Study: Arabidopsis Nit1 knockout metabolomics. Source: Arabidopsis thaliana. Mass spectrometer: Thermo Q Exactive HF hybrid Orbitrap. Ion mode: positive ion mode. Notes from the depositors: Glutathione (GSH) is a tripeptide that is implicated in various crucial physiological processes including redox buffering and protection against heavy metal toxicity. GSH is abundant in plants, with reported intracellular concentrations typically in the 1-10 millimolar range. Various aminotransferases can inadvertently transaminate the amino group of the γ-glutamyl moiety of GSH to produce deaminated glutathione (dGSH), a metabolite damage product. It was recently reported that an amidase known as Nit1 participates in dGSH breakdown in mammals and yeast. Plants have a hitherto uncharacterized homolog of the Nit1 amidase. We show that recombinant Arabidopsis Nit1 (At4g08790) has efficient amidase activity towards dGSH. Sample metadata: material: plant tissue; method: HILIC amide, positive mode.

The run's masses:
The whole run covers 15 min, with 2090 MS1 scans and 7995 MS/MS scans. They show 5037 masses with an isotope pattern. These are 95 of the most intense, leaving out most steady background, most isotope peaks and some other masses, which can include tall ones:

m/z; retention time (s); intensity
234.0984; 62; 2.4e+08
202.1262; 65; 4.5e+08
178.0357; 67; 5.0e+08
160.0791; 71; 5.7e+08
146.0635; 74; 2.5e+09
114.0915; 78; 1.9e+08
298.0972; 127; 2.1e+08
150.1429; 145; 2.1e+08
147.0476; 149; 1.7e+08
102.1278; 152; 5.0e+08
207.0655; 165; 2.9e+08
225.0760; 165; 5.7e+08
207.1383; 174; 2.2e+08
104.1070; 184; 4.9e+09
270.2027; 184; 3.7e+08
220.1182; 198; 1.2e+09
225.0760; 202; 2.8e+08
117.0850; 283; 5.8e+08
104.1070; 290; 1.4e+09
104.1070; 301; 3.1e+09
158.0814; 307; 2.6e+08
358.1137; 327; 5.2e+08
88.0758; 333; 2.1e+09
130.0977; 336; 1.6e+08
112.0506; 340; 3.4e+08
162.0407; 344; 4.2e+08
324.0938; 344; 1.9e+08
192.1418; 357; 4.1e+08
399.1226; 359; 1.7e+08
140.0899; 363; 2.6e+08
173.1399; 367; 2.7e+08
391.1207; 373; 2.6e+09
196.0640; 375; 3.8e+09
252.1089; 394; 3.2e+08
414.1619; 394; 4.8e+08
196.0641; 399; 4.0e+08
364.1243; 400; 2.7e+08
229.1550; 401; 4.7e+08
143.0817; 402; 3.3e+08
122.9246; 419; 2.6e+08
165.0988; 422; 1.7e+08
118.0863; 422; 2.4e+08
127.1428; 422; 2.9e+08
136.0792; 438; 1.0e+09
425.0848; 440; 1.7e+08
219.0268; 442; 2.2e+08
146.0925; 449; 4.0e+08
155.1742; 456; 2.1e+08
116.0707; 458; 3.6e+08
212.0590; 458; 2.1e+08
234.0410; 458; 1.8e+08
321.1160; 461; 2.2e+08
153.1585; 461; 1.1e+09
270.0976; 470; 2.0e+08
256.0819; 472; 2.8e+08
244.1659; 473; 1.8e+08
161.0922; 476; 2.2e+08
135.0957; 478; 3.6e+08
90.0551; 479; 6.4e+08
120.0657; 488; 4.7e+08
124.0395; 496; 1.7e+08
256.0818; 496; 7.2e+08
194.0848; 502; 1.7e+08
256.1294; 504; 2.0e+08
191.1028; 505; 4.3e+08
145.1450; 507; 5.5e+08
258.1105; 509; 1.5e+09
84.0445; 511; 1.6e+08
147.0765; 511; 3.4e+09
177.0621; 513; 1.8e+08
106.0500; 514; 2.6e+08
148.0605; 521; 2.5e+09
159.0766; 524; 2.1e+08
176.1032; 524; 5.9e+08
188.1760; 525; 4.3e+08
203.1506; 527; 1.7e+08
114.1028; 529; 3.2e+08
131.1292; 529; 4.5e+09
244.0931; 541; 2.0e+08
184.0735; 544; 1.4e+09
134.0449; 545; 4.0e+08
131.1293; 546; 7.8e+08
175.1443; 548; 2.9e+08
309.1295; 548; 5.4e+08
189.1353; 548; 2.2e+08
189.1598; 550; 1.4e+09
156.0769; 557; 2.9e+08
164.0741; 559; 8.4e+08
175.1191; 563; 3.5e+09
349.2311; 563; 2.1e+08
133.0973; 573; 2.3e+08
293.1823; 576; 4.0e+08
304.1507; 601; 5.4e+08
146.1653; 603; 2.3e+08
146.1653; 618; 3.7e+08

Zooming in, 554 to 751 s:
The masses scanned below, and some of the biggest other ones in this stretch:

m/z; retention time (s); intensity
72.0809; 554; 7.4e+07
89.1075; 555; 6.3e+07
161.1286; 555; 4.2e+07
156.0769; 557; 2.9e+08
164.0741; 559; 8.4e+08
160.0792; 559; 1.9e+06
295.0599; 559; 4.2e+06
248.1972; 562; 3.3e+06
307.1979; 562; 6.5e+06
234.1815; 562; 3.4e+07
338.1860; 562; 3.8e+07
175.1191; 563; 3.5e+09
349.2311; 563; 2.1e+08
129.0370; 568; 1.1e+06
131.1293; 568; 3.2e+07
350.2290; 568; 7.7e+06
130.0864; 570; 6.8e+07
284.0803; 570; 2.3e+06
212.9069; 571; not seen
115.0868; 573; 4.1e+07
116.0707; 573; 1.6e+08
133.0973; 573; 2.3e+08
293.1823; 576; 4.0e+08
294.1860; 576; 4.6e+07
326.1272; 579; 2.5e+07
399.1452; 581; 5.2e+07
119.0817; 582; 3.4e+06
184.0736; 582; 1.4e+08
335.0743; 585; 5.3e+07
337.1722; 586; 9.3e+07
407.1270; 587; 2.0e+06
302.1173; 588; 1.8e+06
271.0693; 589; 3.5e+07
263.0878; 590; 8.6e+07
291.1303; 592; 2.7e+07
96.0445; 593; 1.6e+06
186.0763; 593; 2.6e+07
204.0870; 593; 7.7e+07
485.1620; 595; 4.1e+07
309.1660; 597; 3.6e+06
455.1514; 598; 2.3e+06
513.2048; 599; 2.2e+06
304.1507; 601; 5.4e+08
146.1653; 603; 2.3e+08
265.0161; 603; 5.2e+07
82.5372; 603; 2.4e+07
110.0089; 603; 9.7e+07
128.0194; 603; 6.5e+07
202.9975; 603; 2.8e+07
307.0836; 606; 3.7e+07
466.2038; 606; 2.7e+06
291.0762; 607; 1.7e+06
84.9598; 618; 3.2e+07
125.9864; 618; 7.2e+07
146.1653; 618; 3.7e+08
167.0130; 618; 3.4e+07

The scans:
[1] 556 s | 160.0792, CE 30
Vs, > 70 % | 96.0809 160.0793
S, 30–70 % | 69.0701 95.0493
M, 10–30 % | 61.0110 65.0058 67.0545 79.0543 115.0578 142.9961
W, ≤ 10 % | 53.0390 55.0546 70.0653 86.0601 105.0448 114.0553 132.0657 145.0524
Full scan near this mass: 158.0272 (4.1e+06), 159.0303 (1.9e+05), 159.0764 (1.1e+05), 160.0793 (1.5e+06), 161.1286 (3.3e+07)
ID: Fragments: 96.0809 C6H10N+, 95.0493 C6H7O+, 69.0701 C5H9+. Composition C7H14NOS+; not identified further.

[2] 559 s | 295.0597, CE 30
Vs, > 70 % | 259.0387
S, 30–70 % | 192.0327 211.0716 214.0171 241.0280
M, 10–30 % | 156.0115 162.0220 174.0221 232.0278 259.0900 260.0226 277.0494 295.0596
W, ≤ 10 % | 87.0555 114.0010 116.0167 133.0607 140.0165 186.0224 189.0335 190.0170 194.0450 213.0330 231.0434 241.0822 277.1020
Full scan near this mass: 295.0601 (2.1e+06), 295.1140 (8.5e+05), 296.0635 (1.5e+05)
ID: Peaks explained: 259.0387 C9H11N2O5S+, 214.0171 C8H8NO4S+, 211.0716 C9H11N2O4+, 192.0327 C6H10NO4S+. C9H15N2O7S+; most likely C9H14N2O7S as [M+H]+. No structure assigned. Class: Carboxylic acids and derivatives.

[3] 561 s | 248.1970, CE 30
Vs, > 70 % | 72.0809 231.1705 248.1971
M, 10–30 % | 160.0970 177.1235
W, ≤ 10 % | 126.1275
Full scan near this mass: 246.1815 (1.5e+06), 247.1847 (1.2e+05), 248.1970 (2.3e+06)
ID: Fragment formulas: 231.1705 C11H23N2O3+, 177.1235 C7H17N2O3+, 160.0970 C7H14NO3+, 72.0809 C4H10N+. C11H26N3O3+; most likely C11H25N3O3 as [M+H]+. No structure assigned. Class: Carboximidic acids and derivatives.
Candidates for C11H25N3O3 [M+H]+, with the chance of each:
  NCCCCNCCCCNC(=O)C(O)CO (in silico), p=12%
  something else, p=88%

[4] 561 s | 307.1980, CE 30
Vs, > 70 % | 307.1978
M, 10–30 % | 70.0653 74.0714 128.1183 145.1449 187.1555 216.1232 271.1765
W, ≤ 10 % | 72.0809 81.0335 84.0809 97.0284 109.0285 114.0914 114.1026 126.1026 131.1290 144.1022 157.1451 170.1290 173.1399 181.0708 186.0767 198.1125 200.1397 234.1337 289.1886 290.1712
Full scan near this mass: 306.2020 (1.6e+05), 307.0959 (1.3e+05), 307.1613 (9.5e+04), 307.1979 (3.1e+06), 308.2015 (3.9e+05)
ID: Assigned product ions: 271.1765 C12H23N4O3+, 187.1555 C8H19N4O+. C12H27N4O5+; most likely C12H26N4O5 as [M+H]+. No structure assigned.

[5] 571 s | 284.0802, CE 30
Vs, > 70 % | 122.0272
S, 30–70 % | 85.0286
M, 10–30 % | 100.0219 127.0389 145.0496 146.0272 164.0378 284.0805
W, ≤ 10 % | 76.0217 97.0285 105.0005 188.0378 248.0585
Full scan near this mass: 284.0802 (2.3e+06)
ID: Fragment formulas: 146.0272 C5H8NO2S+, 122.0272 C3H8NO2S+, 85.0286 C4H5O2+. C9H18NO7S+; most likely C9H17NO7S as [M+H]+. No structure assigned.
Candidates for C9H17NO7S [M+H]+, with the chance of each:
  O=C(O)C1CSC(C(O)C(O)C(O)C(O)CO)N1, p=16%
  O=C(O)C(CS)NC1OC(CO)C(O)C(O)C1O, p=4%
  O=CC(NC(CS)C(=O)O)C(O)C(O)C(O)CO, p=4%
  something else, p=76%

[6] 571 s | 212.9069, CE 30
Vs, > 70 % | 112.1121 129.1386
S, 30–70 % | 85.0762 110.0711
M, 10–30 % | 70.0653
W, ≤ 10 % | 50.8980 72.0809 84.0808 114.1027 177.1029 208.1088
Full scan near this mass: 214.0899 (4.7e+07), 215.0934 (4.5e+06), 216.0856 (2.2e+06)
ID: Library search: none. No confident formula.

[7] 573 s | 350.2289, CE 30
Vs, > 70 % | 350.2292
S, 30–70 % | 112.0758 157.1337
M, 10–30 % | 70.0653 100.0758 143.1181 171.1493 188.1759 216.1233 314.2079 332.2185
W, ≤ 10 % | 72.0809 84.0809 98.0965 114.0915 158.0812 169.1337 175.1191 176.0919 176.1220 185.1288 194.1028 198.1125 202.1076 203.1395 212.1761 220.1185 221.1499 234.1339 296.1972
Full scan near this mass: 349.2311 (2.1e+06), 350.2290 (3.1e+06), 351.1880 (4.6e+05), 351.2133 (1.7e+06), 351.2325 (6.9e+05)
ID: Assigned product ions: 157.1337 C8H17N2O+, 112.0758 C6H10NO+. C15H32N3O6+; most likely C15H31N3O6 as [M+H]+. No structure assigned.

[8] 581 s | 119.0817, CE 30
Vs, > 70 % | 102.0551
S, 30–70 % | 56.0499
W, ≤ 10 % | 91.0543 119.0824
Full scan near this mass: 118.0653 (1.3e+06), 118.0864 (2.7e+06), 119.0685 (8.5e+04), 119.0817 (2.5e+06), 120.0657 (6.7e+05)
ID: Composition C4H11N2O2+; not identified further. Class: Carboxylic acids and derivatives.
Candidates for C4H10N2O2 [M+H]+, with the chance of each:
  N-(2-Aminoethyl)glycine, NCCNCC(=O)O, p=18%
  2,4-Diaminobutyric acid, NCCC(N)C(=O)O, p=13%
  something else, p=69%

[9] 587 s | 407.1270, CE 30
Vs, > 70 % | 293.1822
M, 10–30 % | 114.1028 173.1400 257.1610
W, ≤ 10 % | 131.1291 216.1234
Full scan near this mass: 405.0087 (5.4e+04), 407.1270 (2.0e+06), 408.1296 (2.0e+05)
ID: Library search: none. No confident formula. Low-mass fragments fit 173.1400 C7H17N4O+, 131.1291 C5H15N4+, 114.1028 C5H12N3+.

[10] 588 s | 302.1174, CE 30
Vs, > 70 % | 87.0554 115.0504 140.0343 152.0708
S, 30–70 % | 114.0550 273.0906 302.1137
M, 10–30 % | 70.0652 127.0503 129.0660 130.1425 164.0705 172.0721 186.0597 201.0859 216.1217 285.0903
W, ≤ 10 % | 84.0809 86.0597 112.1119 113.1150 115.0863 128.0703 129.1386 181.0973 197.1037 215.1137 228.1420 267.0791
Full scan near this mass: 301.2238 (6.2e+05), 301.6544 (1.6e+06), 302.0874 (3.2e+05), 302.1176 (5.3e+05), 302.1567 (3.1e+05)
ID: C12H20N3O4S+; most likely C12H19N3O4S as [M+H]+. No structure assigned. Class: Pyridines and derivatives. A better scan would help confirm this. The spectrum may be mixed.

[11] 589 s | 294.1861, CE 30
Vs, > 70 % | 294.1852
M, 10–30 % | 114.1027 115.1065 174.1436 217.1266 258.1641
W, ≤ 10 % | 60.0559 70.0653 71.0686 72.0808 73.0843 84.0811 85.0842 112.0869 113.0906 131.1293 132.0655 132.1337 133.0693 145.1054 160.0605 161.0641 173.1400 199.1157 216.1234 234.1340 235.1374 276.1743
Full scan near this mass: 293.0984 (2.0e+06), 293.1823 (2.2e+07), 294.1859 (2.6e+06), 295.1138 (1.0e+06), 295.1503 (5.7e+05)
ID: Ion formula probably C11H25N4O5+. The selected precursor is its M+1 isotope peak.

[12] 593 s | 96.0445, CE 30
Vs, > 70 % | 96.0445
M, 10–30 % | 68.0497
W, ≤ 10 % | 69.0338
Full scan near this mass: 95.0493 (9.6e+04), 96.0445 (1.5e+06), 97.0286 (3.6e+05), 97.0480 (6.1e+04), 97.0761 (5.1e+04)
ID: Peaks explained: 69.0338 C4H5O+, 68.0497 C4H6N+. C5H6NO+; most likely C5H5NO as [M+H]+. No structure assigned.

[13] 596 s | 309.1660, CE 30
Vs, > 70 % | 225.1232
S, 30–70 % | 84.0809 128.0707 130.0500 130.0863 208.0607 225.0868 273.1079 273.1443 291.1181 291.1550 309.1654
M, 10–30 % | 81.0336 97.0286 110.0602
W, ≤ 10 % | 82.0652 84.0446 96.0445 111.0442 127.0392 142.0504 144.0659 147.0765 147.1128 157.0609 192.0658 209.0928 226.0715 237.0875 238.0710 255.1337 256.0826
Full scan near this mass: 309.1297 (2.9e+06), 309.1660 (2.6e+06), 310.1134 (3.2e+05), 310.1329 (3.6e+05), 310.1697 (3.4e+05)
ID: Peaks explained: 273.1443 C12H21N2O5+, 225.1232 C11H17N2O3+, 128.0707 C6H10NO2+, 84.0809 C5H10N+. C12H25N2O7+; most likely C12H24N2O7 as [M+H]+. No structure assigned.
Candidates for C12H24N2O7 [M+H]+, with the chance of each:
  fructosyl-lysine, NC(CCCCNCC(=O)C(O)C(O)C(O)CO)C(=O)O, p=27%
  e-Fructoselysine, NC(CCCCNCC1(O)OC(CO)C(O)C1O)C(=O)O, p=4%
  something else, p=69%

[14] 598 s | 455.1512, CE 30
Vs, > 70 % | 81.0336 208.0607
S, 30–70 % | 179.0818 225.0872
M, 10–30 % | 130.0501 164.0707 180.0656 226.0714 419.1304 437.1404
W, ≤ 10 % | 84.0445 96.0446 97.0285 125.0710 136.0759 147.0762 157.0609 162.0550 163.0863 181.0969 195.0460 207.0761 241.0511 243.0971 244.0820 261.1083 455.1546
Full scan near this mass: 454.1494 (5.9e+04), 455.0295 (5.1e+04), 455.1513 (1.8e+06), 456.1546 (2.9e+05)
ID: Composition C16H27N2O13+; not identified further. Another ion of the same compound would help confirm this.

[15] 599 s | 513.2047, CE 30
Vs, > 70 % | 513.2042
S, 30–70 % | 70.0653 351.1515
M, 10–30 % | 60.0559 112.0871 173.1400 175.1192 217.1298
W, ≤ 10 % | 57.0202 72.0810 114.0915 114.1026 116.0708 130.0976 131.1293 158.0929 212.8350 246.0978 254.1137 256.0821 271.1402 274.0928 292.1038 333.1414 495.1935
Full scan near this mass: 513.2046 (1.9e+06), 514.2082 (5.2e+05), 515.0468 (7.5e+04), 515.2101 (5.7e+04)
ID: Fragment formulas: 351.1515 C12H23N4O8+, 173.1400 C7H17N4O+, 112.0871 C5H10N3+, 70.0653 C4H8N+. C18H33N4O13+; most likely C18H32N4O13 as [M+H]+. No structure assigned.

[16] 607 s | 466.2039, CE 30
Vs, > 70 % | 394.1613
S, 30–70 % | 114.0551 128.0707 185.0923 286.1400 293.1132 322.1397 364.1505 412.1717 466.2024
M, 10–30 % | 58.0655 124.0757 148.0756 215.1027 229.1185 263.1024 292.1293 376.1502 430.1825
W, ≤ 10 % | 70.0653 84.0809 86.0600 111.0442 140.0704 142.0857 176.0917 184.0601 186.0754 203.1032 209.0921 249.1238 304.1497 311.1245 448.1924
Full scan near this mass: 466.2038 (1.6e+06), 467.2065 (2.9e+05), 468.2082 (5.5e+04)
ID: Peaks explained: 394.1613 C18H24N3O7+, 128.0707 C6H10NO2+. C18H32N3O11+; most likely C18H31N3O11 as [M+H]+. No structure assigned.

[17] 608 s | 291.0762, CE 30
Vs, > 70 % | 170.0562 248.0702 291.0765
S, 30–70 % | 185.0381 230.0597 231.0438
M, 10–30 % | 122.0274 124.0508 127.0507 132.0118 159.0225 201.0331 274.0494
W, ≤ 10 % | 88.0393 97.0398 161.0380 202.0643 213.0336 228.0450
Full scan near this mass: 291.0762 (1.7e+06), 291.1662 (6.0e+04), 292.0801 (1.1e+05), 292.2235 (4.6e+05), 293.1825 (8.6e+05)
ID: Assigned ions: 248.0702 C8H14N3O4S+, 231.0438 C8H11N2O4S+, 185.0381 C7H9N2O2S+, 170.0562 C6H8N3O3+. C9H15N4O5S+; most likely C9H14N4O5S as [M+H]+. No structure assigned. Class: Carboxylic acids and derivatives.

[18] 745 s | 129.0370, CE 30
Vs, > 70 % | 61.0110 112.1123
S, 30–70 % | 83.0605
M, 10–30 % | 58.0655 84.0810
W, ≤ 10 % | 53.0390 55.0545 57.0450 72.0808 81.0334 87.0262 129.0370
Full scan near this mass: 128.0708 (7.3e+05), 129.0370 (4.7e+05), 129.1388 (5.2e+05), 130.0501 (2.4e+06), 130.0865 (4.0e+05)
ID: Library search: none. No confident formula. Low-mass fragments fit 83.0605 C4H7N2+, 81.0334 C5H5O+. The spectrum may be mixed.

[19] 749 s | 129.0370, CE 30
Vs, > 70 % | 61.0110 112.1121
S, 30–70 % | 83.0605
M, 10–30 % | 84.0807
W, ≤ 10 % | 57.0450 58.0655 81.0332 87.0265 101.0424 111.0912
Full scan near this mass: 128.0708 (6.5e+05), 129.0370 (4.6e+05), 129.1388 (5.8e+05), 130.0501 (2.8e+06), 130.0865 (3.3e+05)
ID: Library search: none. No confident formula. Low-mass fragments fit 83.0605 C4H7N2+, 81.0332 C5H5O+, 57.0450 C2H5N2+. The spectrum may be mixed.

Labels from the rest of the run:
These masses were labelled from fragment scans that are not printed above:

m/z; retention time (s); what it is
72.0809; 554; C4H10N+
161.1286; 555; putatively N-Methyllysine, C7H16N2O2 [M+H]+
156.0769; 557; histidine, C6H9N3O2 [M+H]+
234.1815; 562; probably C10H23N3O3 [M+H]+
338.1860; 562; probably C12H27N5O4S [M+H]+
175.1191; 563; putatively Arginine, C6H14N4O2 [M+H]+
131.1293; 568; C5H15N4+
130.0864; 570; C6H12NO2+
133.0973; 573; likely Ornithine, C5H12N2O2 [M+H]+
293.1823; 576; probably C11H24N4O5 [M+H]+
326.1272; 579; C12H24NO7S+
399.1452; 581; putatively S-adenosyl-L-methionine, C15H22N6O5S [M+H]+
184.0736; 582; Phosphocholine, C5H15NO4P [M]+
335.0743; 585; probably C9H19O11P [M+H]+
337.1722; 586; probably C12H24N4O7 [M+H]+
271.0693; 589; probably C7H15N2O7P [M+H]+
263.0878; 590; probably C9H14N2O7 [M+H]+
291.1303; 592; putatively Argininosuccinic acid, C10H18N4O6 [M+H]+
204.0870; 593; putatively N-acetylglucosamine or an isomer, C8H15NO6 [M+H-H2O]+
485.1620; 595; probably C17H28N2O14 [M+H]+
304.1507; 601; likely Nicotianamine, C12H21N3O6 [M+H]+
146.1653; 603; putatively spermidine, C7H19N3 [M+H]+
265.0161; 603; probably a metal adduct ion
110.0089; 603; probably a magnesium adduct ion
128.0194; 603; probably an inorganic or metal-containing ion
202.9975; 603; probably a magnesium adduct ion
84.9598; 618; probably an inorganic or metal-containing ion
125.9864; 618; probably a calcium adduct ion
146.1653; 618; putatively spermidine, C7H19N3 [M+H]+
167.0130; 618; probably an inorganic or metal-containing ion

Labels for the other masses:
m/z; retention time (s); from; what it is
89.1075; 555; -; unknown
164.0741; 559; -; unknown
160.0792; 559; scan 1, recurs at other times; C7H14NOS+ (perhaps background, or a peak's tail)
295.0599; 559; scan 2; probably C9H14N2O7S [M+H]+
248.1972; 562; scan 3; probably C11H25N3O3 [M+H]+
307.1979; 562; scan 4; probably C12H26N4O5 [M+H]+
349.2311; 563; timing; probably [2M+H]+ of the molecule that gives 175.1191 (putatively Arginine)
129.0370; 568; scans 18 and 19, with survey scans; probably an isotope peak of 127.0391
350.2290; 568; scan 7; probably C15H31N3O6 [M+H]+
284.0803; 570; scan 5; probably C9H17NO7S [M+H]+
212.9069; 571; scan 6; unknown
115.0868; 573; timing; probably [M+H-H2O]+ of the molecule that gives 133.0973 (likely Ornithine)
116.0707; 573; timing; probably [M+H-NH3]+ of the molecule that gives 133.0973 (likely Ornithine)
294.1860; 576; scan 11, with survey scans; probably an isotope peak of 293.1823
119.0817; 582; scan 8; C4H11N2O2+
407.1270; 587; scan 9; unknown
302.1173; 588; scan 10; probably C12H19N3O4S [M+H]+ (the spectrum may be mixed)
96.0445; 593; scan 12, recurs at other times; probably C5H5NO [M+H]+ (perhaps background, or a peak's tail)
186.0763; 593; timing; probably [M+H-2H2O]+ of the molecule that gives 204.0870 (putatively N-acetylglucosamine or an isomer)
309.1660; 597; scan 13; probably C12H24N2O7 [M+H]+
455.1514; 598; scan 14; probably C16H27N2O13+
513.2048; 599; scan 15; probably C18H32N4O13 [M+H]+
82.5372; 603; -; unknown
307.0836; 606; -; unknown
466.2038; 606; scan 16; probably C18H31N3O11 [M+H]+
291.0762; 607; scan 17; probably C9H14N4O5S [M+H]+

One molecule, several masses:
- At 563 s, 2 masses probably come from one molecule, putatively Arginine (C6H14N4O2): 175.1191 [M+H]+ and 349.2311 [2M+H]+.
- At 573 s, 3 masses probably come from one molecule, likely Ornithine (C5H12N2O2): 133.0973 [M+H]+, 115.0868 [M+H-H2O]+ and 116.0707 [M+H-NH3]+.
- At 593 s, 2 masses probably come from one molecule, putatively N-acetylglucosamine or an isomer (C8H15NO6): 204.0870 [M+H-H2O]+ and 186.0763 [M+H-2H2O]+.